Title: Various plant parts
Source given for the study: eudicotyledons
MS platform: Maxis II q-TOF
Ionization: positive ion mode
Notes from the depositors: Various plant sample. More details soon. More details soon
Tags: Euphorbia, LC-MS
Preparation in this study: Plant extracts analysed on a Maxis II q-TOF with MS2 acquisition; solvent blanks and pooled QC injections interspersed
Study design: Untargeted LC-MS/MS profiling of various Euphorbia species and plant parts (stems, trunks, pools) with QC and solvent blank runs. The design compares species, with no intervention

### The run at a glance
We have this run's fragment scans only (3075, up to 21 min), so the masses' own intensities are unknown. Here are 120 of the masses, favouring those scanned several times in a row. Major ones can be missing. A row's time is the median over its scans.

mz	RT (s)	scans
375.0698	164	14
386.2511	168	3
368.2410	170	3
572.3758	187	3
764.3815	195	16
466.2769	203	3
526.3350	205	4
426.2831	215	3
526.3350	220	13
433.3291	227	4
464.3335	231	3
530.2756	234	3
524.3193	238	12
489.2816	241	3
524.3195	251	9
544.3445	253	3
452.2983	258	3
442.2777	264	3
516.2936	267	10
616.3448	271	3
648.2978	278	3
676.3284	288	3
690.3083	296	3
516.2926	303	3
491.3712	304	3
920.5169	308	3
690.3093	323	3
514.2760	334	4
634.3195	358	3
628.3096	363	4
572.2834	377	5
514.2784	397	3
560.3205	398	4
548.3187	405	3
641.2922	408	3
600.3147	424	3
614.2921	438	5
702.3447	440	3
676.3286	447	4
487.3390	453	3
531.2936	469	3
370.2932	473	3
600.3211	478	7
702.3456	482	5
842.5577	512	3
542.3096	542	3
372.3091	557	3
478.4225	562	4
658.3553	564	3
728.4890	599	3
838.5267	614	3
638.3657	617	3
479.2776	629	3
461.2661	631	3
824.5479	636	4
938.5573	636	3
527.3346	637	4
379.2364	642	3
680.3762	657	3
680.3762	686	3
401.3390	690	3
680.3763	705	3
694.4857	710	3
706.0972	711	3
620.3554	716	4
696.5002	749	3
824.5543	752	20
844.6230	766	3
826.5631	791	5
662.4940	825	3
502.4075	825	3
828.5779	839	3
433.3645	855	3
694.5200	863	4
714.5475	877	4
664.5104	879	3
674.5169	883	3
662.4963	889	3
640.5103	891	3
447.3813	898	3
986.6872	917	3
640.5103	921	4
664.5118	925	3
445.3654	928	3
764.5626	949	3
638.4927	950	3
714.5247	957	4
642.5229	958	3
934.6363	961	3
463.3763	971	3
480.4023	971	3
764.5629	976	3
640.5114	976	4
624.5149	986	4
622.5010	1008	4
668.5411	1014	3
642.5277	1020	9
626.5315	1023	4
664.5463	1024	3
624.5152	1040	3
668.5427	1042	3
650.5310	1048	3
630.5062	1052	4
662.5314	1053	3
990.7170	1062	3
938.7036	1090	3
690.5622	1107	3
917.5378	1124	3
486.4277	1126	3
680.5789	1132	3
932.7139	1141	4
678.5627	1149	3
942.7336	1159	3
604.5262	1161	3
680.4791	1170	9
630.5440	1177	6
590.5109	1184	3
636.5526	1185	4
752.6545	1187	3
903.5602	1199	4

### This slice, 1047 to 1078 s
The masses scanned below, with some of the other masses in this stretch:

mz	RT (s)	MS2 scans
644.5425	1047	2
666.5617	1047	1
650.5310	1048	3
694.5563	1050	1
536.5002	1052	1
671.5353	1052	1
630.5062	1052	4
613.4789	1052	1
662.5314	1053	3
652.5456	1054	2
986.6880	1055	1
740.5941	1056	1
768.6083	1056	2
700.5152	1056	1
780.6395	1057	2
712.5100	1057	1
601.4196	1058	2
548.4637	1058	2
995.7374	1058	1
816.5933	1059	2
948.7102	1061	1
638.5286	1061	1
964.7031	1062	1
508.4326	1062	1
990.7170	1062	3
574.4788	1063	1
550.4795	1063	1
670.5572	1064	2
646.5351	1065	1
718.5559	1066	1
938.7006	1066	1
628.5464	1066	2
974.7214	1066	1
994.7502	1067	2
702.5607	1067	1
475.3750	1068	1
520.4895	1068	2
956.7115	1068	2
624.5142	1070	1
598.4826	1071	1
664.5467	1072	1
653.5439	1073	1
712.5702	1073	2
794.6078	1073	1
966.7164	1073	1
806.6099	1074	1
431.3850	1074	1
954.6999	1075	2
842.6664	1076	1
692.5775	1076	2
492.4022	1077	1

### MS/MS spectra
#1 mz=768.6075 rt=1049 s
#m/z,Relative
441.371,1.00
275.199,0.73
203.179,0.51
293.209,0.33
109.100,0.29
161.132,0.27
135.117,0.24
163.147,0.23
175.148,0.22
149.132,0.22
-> C48H82NO6+; most likely C48H78O6 as [M+NH4]+. No structure assigned. (p = 0.86).
Assigned peaks:
  109.100 = C8H13+
  149.132 = C11H17+
  163.147 = C12H19+
  175.148 = C13H19+
  203.179 = C15H23+
  275.199 = C18H27O2+
  293.209 = C18H29O3+
  441.371 = C30H49O2+

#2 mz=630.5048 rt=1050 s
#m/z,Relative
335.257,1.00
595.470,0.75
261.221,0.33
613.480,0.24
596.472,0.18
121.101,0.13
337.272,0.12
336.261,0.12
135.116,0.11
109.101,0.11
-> Fragments are those of a diacylglycerol. Mass fits DG 18:3_18:3, C39H64O5, as [M+NH4]+.
Assigned peaks:
  109.101 = C8H13+
  261.221 = C18H29O+
  335.257 = C21H35O3+
  337.272 = C21H37O3+
  595.470 = C39H63O4+ (H2O + NH3 lost)
  613.480 = C39H65O5+ (NH3 lost)

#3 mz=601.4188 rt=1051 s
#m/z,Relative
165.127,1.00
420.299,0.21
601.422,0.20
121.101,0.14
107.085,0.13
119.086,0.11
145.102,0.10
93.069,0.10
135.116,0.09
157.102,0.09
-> Ion formula C40H57O4+; adduct and structure open. (p = 1.00).
Assigned peaks:
  93.069 = C7H9+
  107.085 = C8H11+
  119.086 = C9H11+
  157.102 = C12H13+
  165.127 = C11H17O+
  420.299 = C29H40O2+•
  601.422 = precursor

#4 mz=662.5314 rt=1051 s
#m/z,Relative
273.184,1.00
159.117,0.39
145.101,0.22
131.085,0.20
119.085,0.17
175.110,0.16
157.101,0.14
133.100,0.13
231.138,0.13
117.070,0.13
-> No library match. Ranked ion formulas (unconfirmed): C40H72NO6+ 0.76. If C40H72NO6+: fragment formulas: 273.184 C18H25O2+, 231.138 C15H19O2+, 175.110 C12H15O+, 157.101 C12H13+, 131.085 C10H11+, 119.085 C9H11+, 117.070 C9H9+.

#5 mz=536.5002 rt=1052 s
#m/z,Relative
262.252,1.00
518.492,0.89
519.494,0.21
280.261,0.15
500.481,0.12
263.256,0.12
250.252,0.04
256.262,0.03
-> C34H66NO3+; most likely C34H65NO3 as [M+H]+. No structure assigned. (p = 0.98). Likely class: Sphingolipids.
Assigned peaks:
  250.252 = C17H32N+
  262.252 = C18H32N+
  280.261 = C18H34NO+
  500.481 = C34H62NO+ (2 H2O lost)
  518.492 = C34H64NO2+ (H2O lost)

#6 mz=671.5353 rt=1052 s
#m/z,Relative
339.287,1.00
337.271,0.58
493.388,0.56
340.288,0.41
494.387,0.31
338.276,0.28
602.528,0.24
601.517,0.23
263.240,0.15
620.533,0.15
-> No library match. Formula: undetermined.

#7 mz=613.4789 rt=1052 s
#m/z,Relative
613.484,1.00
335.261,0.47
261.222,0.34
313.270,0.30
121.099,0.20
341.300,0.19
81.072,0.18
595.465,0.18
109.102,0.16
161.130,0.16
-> Appears at about the same time as scan 2, and the two masses fit one molecule, C39H64O5, as [M+NH4]+ there and [M+H]+ here. So this ion is probably C39H65O5+.

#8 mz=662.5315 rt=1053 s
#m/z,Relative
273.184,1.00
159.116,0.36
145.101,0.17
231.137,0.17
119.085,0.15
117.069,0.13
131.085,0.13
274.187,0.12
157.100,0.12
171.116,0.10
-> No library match. Ranked ion formulas (unconfirmed): C40H72NO6+ 0.73. If C40H72NO6+: assigned ions: 273.184 C18H25O2+, 231.137 C15H19O2+, 171.116 C13H15+, 157.100 C12H13+, 131.085 C10H11+, 119.085 C9H11+, 117.069 C9H9+.

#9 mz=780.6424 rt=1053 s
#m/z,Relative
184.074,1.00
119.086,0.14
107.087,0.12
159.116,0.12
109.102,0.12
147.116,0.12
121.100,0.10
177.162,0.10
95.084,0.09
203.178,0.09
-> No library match. Formula: undetermined. Small ions: 119.086 C9H11+, 109.102 C8H13+, 95.084 C7H11+.

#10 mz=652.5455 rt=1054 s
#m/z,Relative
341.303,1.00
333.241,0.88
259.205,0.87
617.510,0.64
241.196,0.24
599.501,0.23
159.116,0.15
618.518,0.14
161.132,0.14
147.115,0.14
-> Ion formula probably C39H74NO6+.
Assigned peaks:
  259.205 = C18H27O+
  333.241 = C21H33O3+
  341.303 = C21H41O3+
  599.501 = C39H67O4+ (2 H2O + NH3 lost)
  617.510 = C39H69O5+ (H2O + NH3 lost)
  618.518 = C39H70O5+•

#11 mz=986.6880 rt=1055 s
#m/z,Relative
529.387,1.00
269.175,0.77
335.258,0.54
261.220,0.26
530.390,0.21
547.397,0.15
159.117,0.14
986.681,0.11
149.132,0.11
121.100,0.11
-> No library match. Formula: undetermined. Small ions: 149.132 C11H17+.

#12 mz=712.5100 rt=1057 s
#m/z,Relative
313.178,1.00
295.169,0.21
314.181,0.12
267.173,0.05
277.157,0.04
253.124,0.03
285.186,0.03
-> C43H70NO7+; most likely C43H66O7 as [M+NH4]+. No structure assigned. (p = 0.97).
Assigned peaks:
  267.173 = C19H23O+
  295.169 = C20H23O2+
  313.178 = C20H25O3+

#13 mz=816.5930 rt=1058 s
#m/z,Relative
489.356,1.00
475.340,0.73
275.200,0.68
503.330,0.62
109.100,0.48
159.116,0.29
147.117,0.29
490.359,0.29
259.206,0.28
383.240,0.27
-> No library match. Formula: undetermined. Small ions: 109.100 C8H13+.

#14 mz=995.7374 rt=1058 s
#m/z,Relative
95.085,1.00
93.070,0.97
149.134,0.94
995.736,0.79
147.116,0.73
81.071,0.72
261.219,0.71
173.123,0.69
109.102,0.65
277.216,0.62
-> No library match. Formula: undetermined. Small ions: 95.085 C7H11+, 93.070 C7H9+, 81.071 C6H9+.

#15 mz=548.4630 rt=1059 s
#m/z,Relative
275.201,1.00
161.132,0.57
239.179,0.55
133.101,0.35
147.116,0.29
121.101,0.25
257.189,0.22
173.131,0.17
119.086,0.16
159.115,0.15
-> C34H62NO4+; most likely C34H58O4 as [M+NH4]+. No structure assigned. (p = 0.98). Likely class: Fatty Acyls.
Assigned peaks:
  119.086 = C9H11+
  239.179 = C18H23+
  257.189 = C18H25O+
  275.201 = C18H27O2+

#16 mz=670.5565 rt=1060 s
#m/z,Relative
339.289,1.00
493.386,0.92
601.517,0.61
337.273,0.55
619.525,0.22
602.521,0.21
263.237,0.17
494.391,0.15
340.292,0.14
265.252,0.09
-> C39H76NO7+; most likely C39H72O7 as [M+NH4]+. No structure assigned.

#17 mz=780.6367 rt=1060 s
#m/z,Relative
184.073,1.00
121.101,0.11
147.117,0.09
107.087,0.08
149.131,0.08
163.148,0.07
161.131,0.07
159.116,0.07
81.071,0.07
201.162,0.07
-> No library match. Formula: undetermined. Small ions: 163.148 C12H19+, 149.131 C11H17+.

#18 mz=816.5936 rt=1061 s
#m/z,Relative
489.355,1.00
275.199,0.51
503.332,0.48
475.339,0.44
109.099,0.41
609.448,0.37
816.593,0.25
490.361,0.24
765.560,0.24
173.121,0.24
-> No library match. Formula: undetermined.

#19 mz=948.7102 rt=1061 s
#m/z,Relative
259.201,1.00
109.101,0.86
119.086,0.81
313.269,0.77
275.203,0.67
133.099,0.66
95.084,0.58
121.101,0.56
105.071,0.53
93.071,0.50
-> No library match. Formula: undetermined. Small ions: 119.086 C9H11+, 109.101 C8H13+.

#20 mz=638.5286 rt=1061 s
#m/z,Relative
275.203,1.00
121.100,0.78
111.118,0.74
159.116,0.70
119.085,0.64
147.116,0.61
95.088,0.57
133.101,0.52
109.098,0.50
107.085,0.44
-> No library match. Formula: undetermined. Small ions: 119.085 C9H11+, 107.085 C8H11+.

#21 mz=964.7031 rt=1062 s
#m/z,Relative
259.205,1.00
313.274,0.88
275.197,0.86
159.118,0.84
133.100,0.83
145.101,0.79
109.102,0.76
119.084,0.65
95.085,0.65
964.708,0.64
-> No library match. Formula: undetermined. Small ions: 109.102 C8H13+, 95.085 C7H11+.

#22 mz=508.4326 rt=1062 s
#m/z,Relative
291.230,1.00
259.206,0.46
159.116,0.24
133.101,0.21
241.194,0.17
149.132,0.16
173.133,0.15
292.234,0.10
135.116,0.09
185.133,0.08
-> C31H58NO4+; most likely C31H54O4 as [M+NH4]+. No structure assigned. (p = 0.91). Likely class: Fatty Acyls.
Chance of each structure for C31H54O4 [M+NH4]+:
  8-tridecanoyloxyoctadeca-9,12,15-trienoic acid, CCC=CCC=CCC=CC(CCCCCCC(=O)O)OC(=O)CCCCCCCCCCCC 8%
  10-undecanoyloxyicosa-11,14,17-trienoic acid, CCC=CCC=CCC=CC(CCCCCCCCC(=O)O)OC(=O)CCCCCCCCCC 5%
  none of these 87%
Assigned peaks:
  149.132 = C11H17+
  173.133 = C13H17+
  241.194 = C18H25+
  259.206 = C18H27O+
  291.230 = C19H31O2+

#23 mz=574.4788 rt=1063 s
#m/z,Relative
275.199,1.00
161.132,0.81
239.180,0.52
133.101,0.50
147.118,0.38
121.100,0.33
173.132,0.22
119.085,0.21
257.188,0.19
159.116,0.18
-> [M+NH4]+ of C36H60O4; a weak lead is CCC=CCC=CCC=CCC=CCC=CCCCC(=O)OC(CCCCCCCCC)CCCCCC(=O)O or something close to it. (p = 0.50).
Assigned peaks:
  119.085 = C9H11+
  173.132 = C13H17+
  239.180 = C18H23+
  257.188 = C18H25O+
  275.199 = C18H27O2+

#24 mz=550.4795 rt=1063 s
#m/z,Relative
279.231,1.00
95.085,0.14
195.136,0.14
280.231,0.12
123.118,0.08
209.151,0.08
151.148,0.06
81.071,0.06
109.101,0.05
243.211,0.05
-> C34H64NO4+; most likely C34H60O4 as [M+NH4]+. No structure assigned. (p = 0.77).
Chance of each structure for C34H60O4 [M+NH4]+:
  CCC=CCC=CCC=CCCCCCCCC(=O)OC(CCC)CCCCCCCCCCCC(=O)O 10%
  CCC=CCC=CCC=CCCCCCCCC(=O)OC(CCCCCCCCCCCCC)CC(=O)O 7%
  CCC=CCC=CCC=CCCCCCCCC(=O)OC(CCCCCCCCC)CCCCCC(=O)O 7%
  CCC=CCC=CCC=CCCCCCCCC(=O)OC(CCCCCCCC)CCCCCCC(=O)O 6%
  CCC=CCC=CCC=CCCCCCCCC(=O)OC(CCCCC)CCCCCCCCCC(=O)O 6%
  none of these 64%
Assigned peaks:
  95.085 = C7H11+
  109.101 = C8H13+
  151.148 = C11H19+
  195.136 = C12H19O2+
  243.211 = C18H27+
  279.231 = C18H31O2+

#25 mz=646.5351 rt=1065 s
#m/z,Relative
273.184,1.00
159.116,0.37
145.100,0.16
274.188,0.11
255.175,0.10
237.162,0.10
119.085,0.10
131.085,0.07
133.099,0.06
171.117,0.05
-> Ion formula probably C40H72NO5+.
Assigned peaks:
  119.085 = C9H11+
  131.085 = C10H11+
  171.117 = C13H15+
  237.162 = C18H21+
  255.175 = C18H23O+
  273.184 = C18H25O2+

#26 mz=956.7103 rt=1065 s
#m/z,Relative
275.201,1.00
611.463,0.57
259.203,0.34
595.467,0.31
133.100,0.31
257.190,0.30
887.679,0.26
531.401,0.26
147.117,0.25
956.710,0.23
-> Ion formula probably C57H98NO10+. (p = 0.57).
Assigned peaks:
  257.190 = C18H25O+
  275.201 = C18H27O2+
  531.401 = C33H55O5+
  595.467 = C39H63O4+
  611.463 = C39H63O5+
  956.710 = precursor

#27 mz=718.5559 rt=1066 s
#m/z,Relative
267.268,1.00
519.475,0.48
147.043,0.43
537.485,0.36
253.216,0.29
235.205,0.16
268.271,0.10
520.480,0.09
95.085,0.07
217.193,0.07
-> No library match. Formula: undetermined. Small ions: 95.085 C7H11+.

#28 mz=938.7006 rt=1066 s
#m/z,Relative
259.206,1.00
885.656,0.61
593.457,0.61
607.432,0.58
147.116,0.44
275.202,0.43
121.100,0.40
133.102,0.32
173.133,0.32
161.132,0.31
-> Ion formula probably C57H96NO9+. (p = 0.53).
Assigned peaks:
  173.133 = C13H17+
  259.206 = C18H27O+
  607.432 = C39H59O5+
  885.656 = C57H89O7+ (2 H2O + NH3 lost)

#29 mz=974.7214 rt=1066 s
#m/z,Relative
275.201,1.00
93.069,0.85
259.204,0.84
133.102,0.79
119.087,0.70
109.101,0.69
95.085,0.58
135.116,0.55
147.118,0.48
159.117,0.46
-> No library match. Formula: undetermined. Small ions: 109.101 C8H13+, 95.085 C7H11+, 93.069 C7H9+.

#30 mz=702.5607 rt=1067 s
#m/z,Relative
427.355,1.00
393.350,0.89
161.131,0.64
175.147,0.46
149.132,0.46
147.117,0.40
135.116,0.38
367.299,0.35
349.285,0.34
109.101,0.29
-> Ion formula probably C43H76NO6+. (p = 0.84).
Assigned peaks:
  109.101 = C8H13+
  149.132 = C11H17+
  175.147 = C13H19+
  367.299 = C26H39O+
  393.350 = C29H45+
  427.355 = C29H47O2+

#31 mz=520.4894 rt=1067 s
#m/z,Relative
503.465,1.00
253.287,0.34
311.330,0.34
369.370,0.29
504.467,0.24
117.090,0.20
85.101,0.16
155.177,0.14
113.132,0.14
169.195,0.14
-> C30H66NO5+; most likely C30H62O5 as [M+NH4]+. No structure assigned. (p = 0.96).
Chance of each structure for C30H62O5 [M+NH4]+:
  CCCCCCCCCCCCCCCCCCOCC(C)OCC(C)OCC(C)OCC(C)O 13%
  2-[2-[2-(2-octadecoxypropoxy)propoxy]propoxy]propan-1-ol, CCCCCCCCCCCCCCCCCCOC(C)COC(C)COC(C)COC(C)CO 4%
  none of these 83%
Assigned peaks:
  85.101 = C6H13+
  113.132 = C8H17+
  117.090 = C6H13O2+
  169.195 = C12H25+
  253.287 = C18H37+
  503.465 = C30H63O5+ (NH3 lost)

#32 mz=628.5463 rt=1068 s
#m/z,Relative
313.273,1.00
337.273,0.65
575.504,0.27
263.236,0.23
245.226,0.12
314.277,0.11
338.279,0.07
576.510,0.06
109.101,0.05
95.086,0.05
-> Ion formula C37H74NO6+; adduct and structure open. (p = 0.99).
Assigned peaks:
  95.086 = C7H11+
  109.101 = C8H13+
  245.226 = C18H29+
  263.236 = C18H31O+
  313.273 = C19H37O3+
  337.273 = C21H37O3+
  575.504 = C37H67O4+ (2 H2O + NH3 lost)

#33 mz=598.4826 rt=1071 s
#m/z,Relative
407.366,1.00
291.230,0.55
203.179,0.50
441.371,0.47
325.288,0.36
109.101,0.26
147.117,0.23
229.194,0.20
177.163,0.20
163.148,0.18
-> Ion formula C38H64NO4+; adduct and structure open. (p = 0.97).
Assigned peaks:
  109.101 = C8H13+
  163.148 = C12H19+
  177.163 = C13H21+
  203.179 = C15H23+
  229.194 = C17H25+
  291.230 = C19H31O2+
  325.288 = C24H37+
  407.366 = C30H47+
  441.371 = C30H49O2+

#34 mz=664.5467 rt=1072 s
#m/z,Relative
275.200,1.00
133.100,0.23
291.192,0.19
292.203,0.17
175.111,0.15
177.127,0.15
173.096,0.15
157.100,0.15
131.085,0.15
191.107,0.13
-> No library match. Formula: undetermined. Small ions: 157.100 C12H13+, 131.085 C10H11+.

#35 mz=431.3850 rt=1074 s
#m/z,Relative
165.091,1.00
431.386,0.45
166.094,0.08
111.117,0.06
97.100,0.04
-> [M+H]+ of C29H50O2: alpha-Tocopherol, Cc1c(C)c2c(c(C)c1O)CCC(C)(CCCC(C)CCCC(C)CCCC(C)C)O2, or an isomer much like it. (p = 0.92). Likely class: Prenol lipids.
Chance of each structure for C29H50O2 [M+H]+:
  alpha-Tocopherol, Cc1c(C)c2c(c(C)c1O)CCC(C)(CCCC(C)CCCC(C)CCCC(C)C)O2 13%
  none of these 87%
Assigned peaks:
  111.117 = C8H15+
  165.091 = C10H13O2+
  431.386 = precursor

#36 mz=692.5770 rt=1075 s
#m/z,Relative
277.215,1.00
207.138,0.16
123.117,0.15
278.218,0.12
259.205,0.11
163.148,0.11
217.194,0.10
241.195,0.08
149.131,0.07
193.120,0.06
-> Ion formula probably C42H78NO6+. (p = 0.72).
Assigned peaks:
  123.117 = C9H15+
  149.131 = C11H17+
  163.148 = C12H19+
  207.138 = C13H19O2+
  217.194 = C16H25+
  241.195 = C18H25+
  259.205 = C18H27O+
  277.215 = C18H29O2+

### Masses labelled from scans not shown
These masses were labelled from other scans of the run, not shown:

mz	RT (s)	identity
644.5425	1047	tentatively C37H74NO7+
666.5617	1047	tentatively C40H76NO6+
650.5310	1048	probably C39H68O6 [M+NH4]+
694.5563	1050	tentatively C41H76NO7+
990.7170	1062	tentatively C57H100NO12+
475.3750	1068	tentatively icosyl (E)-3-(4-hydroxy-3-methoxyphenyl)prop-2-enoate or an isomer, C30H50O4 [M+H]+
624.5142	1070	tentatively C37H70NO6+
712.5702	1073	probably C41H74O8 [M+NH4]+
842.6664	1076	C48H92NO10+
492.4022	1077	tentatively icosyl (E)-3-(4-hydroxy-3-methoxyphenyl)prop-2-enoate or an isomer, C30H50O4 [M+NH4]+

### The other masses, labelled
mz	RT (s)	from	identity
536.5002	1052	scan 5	probably C34H65NO3 [M+H]+
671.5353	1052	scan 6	no label
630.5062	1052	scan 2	DG 18:3_18:3, C39H64O5 [M+NH4]+
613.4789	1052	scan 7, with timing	probably [M+H]+ of the molecule that gives 630.5062 (DG 18:3_18:3)
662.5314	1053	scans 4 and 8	no label
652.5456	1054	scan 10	tentatively C39H74NO6+
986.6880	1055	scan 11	no label
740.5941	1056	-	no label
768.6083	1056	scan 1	probably C48H78O6 [M+NH4]+
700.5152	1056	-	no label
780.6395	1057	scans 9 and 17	no label
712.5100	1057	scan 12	probably C43H66O7 [M+NH4]+
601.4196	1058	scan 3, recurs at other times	C40H57O4+ (perhaps background, or a peak's tail)
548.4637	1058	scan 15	probably C34H58O4 [M+NH4]+
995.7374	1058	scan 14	no label
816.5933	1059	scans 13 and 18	no label
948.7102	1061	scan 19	no label
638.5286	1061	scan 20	no label
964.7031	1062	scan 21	no label
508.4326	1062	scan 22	probably C31H54O4 [M+NH4]+
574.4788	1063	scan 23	tentatively CCC=CCC=CCC=CCC=CCC=CCCCC(=O)OC(CCCCCCCCC)CCCCCC(=O)O or an isomer, C36H60O4 [M+NH4]+
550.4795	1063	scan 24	probably C34H60O4 [M+NH4]+
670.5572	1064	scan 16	probably C39H72O7 [M+NH4]+
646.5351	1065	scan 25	tentatively C40H72NO5+
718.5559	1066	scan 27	no label
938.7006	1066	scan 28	tentatively C57H96NO9+
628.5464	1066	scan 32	C37H74NO6+
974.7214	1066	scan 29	no label
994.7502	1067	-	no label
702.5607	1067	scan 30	tentatively C43H76NO6+
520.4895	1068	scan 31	probably C30H62O5 [M+NH4]+
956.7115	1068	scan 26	tentatively C57H98NO10+
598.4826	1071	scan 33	C38H64NO4+
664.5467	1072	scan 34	no label
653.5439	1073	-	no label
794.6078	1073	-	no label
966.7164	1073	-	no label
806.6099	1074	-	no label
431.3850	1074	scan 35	alpha-Tocopherol or an isomer, C29H50O2 [M+H]+
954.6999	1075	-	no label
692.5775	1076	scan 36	tentatively C42H78NO6+

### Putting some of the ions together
- At 1052 s, 2 masses probably come from one molecule, DG 18:3_18:3 (C39H64O5): 630.5062 [M+NH4]+ and 613.4789 [M+H]+.